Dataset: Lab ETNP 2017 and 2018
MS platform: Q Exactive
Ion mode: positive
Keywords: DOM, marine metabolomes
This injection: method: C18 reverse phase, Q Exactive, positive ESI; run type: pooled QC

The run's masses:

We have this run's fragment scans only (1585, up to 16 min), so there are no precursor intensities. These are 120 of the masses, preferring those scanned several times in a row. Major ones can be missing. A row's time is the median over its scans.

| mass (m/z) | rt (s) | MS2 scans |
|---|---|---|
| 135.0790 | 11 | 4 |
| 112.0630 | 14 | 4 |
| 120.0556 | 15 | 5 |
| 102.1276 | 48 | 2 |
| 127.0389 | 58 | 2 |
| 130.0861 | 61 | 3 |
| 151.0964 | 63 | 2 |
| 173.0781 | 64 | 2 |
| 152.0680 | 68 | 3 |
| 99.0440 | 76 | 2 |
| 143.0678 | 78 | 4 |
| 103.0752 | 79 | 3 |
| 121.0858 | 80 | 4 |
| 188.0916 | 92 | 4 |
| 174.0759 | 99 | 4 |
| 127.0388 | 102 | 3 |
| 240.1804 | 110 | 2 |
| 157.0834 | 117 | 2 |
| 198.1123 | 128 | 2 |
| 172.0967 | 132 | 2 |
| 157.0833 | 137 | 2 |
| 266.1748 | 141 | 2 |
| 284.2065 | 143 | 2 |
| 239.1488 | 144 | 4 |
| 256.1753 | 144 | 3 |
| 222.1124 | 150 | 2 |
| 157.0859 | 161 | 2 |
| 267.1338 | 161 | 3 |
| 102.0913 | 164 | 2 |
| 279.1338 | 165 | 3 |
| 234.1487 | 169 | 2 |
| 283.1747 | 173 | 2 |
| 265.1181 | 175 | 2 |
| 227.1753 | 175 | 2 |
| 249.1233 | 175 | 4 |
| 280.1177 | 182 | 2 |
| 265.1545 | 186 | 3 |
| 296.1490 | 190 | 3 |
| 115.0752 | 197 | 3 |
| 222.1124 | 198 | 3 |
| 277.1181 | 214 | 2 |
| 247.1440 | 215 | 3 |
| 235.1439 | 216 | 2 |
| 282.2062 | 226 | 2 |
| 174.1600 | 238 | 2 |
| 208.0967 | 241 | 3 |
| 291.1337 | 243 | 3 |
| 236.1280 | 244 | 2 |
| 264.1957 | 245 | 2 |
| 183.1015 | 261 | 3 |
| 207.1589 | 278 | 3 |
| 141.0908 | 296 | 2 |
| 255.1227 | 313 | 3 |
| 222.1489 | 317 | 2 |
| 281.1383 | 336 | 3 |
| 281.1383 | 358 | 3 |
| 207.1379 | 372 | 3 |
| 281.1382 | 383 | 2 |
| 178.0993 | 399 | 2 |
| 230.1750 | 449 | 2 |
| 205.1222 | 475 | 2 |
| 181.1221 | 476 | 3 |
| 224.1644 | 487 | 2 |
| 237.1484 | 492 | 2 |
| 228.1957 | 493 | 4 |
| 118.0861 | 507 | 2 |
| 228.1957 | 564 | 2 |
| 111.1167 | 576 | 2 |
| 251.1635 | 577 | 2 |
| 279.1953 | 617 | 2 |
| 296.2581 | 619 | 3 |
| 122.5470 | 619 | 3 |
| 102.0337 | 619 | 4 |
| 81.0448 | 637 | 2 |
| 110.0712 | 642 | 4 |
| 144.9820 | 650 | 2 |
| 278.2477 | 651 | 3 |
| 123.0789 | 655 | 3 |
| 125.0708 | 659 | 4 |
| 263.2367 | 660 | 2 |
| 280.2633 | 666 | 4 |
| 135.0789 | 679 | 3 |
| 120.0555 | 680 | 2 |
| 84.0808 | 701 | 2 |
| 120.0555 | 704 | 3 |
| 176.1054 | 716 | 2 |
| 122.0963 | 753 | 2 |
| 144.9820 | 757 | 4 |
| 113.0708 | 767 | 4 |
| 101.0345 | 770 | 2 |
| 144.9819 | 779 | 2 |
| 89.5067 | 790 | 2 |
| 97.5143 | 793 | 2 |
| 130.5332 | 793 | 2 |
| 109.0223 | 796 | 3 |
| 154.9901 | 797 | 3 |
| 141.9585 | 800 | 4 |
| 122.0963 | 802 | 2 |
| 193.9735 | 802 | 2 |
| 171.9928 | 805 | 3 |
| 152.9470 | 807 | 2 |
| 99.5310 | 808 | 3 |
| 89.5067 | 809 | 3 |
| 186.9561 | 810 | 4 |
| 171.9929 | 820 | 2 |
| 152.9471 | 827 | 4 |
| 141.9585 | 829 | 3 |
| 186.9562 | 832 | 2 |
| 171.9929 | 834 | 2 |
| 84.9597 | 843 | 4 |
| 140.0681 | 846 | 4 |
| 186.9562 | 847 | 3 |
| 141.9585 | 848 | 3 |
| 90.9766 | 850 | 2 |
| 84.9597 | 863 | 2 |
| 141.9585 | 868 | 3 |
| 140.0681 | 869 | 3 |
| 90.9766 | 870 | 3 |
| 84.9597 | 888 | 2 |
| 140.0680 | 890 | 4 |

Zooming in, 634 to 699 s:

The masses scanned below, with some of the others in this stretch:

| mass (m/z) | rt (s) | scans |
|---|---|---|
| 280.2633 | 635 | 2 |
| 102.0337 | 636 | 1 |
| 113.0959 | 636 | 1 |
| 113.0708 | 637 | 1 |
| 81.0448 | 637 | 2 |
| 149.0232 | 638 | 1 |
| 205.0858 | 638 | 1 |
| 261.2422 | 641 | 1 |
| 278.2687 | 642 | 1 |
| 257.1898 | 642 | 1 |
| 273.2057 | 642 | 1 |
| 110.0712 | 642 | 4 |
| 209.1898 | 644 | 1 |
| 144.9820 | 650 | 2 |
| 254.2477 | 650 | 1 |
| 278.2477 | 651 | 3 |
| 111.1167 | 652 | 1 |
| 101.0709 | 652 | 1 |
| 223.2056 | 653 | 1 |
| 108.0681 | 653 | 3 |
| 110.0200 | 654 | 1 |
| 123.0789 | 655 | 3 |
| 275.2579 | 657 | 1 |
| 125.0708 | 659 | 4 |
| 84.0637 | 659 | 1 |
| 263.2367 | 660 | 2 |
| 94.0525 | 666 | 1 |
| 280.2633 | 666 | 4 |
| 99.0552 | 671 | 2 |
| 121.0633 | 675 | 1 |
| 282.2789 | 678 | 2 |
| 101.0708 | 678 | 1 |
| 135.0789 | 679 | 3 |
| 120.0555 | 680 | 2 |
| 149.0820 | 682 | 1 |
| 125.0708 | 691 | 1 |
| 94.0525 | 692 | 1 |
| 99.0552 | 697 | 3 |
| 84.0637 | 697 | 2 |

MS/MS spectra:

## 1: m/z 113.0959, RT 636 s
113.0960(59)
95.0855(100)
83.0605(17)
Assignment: Likely formula C7H12O ([M+H]+, ion C7H13O+).
Ranked candidates for C7H12O [M+H]+:
0.16 2-methylcyclohexanone, CC1CCCCC1=O
0.84 other
Fragment ions:
113.0960 precursor
95.0855 C7H11+ (H2O lost)

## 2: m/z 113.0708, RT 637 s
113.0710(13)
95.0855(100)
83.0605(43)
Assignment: Likely formula C5H8N2O ([M+H]+, ion C5H9N2O+).

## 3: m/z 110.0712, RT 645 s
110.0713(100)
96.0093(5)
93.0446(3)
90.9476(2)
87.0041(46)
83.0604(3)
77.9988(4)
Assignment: Composition C5H8N3+; not identified further. A better scan would help confirm this.

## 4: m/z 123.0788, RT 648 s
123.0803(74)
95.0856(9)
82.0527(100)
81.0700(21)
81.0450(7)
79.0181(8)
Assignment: By mass alone: 95.0856 C7H11+, 81.0700 C6H9+, 81.0450 C4H5N2+, 79.0181 C5H3O+. No formula scored well. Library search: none.

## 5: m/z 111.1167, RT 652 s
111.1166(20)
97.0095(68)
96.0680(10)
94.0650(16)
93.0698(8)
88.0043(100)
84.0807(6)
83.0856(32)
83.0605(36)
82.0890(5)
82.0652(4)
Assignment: Tentative composition C8H15+.

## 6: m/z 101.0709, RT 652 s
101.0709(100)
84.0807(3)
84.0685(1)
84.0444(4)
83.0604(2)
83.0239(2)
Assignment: Likely formula C4H8N2O ([M+H]+, ion C4H9N2O+).
Fragment ions:
101.0709 precursor
84.0444 C4H6NO+ (NH3 lost)
83.0604 C4H7N2+ (H2O lost)

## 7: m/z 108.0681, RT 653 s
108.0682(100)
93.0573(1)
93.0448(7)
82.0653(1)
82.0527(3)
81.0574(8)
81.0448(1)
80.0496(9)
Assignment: Mass differences fit HCN to 81.0574. By mass alone: 93.0448 C5H5N2+, 81.0448 C4H5N2+, 80.0496 C5H6N+. No formula scored well. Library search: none.

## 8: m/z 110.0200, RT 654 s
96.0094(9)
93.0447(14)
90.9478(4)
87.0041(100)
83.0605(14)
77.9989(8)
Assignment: No formula scored well. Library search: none.

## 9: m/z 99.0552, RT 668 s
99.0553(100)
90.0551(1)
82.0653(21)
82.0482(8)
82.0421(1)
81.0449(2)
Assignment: Tentative composition C4H7N2O+.

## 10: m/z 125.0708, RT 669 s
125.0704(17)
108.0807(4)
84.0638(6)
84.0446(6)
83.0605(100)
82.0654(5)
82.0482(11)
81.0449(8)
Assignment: Likely formula C6H8N2O ([M+H]+, ion C6H9N2O+).
Fragment ions:
125.0704 precursor
84.0446 C4H6NO+ (C2H3N lost)
83.0605 C4H7N2+ (C2H2O lost)
82.0654 C5H8N+ (HNCO lost)
81.0449 C4H5N2+ (C2H4O lost)

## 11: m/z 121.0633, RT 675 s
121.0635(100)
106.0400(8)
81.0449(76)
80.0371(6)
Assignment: By mass alone: 106.0400 C5H4N3+, 81.0449 C4H5N2+. No formula scored well. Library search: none.

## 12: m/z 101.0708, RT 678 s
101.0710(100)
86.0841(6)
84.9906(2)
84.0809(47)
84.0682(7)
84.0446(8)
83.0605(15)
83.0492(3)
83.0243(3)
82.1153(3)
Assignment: Likely formula C4H8N2O ([M+H]+, ion C4H9N2O+).

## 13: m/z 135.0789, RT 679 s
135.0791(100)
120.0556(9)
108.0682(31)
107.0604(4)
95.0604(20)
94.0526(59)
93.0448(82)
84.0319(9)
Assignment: Mass differences fit HCN to 108.0682. By mass alone: 120.0556 C6H6N3+, 95.0604 C5H7N2+, 93.0448 C5H5N2+. No formula scored well. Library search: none.

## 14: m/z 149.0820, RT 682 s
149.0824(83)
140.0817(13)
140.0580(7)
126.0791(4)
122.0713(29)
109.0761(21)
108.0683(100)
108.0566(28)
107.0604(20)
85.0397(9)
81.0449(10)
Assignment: Likely formula C7H8N4 ([M+H]+, ion C7H9N4+).
Fragment ions:
149.0824 precursor
122.0713 C6H8N3+ (HCN lost)
109.0761 C6H9N2+ (CN2 lost)
108.0683 C6H8N2+•
107.0604 C6H7N2+ (CH2N2 lost)
81.0449 C4H5N2+ (C3H4N2 lost)

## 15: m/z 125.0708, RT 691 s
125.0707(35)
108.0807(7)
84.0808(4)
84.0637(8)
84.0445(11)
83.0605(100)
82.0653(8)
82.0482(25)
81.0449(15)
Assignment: Likely formula C6H8N2O ([M+H]+, ion C6H9N2O+).
Fragment ions:
125.0707 precursor
84.0445 C4H6NO+ (C2H3N lost)
83.0605 C4H7N2+ (C2H2O lost)
82.0653 C5H8N+ (HNCO lost)
81.0449 C4H5N2+ (C2H4O lost)

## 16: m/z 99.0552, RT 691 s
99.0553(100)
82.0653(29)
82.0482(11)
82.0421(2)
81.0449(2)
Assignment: Tentative composition C4H7N2O+.

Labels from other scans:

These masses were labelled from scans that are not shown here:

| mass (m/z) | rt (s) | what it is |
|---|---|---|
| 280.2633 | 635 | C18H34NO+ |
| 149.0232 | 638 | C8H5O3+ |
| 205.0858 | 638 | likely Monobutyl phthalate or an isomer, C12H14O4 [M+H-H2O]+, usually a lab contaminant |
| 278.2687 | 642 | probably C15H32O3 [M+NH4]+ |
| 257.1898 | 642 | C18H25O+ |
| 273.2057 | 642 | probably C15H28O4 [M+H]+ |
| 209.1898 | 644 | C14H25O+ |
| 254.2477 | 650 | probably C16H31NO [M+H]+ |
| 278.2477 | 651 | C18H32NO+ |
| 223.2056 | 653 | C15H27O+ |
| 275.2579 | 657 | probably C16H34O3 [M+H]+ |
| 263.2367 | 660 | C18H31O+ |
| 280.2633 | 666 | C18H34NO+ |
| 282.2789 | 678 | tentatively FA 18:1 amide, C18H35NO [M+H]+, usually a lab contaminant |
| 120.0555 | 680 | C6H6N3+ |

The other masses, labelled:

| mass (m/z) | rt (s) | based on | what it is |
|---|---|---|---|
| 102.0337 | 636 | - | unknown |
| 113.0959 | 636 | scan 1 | probably C7H12O [M+H]+ |
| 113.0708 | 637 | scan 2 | probably C5H8N2O [M+H]+ |
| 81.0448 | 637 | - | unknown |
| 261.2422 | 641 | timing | probably [M+H]+ of the molecule that gives 278.2687 (C15H32O3) |
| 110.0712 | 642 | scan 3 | probably C5H8N3+ |
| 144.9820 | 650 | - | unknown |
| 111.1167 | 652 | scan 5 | tentatively C8H15+ |
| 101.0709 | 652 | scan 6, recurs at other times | probably C4H8N2O [M+H]+ (perhaps background, or a peak's tail) |
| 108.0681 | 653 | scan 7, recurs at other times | unknown (perhaps background, or a peak's tail) |
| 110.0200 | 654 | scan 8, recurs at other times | unknown (perhaps background, or a peak's tail) |
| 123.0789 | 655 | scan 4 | unknown |
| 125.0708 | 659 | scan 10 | probably C6H8N2O [M+H]+ |
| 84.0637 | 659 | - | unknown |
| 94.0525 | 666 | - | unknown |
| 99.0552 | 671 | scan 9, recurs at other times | tentatively C4H7N2O+ (perhaps background, or a peak's tail) |
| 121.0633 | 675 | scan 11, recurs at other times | unknown (perhaps background, or a peak's tail) |
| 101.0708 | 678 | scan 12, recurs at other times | probably C4H8N2O [M+H]+ (perhaps background, or a peak's tail) |
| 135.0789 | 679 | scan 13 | unknown |
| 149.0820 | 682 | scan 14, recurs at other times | probably C7H8N4 [M+H]+ (perhaps background, or a peak's tail) |
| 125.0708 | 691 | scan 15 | probably C6H8N2O [M+H]+ |
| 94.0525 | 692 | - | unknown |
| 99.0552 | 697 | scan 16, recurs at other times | tentatively C4H7N2O+ (perhaps background, or a peak's tail) |
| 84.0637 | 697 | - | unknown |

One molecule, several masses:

- At 642 s, 2 masses probably come from one molecule, C15H32O3: 278.2687 [M+NH4]+ and 261.2422 [M+H]+.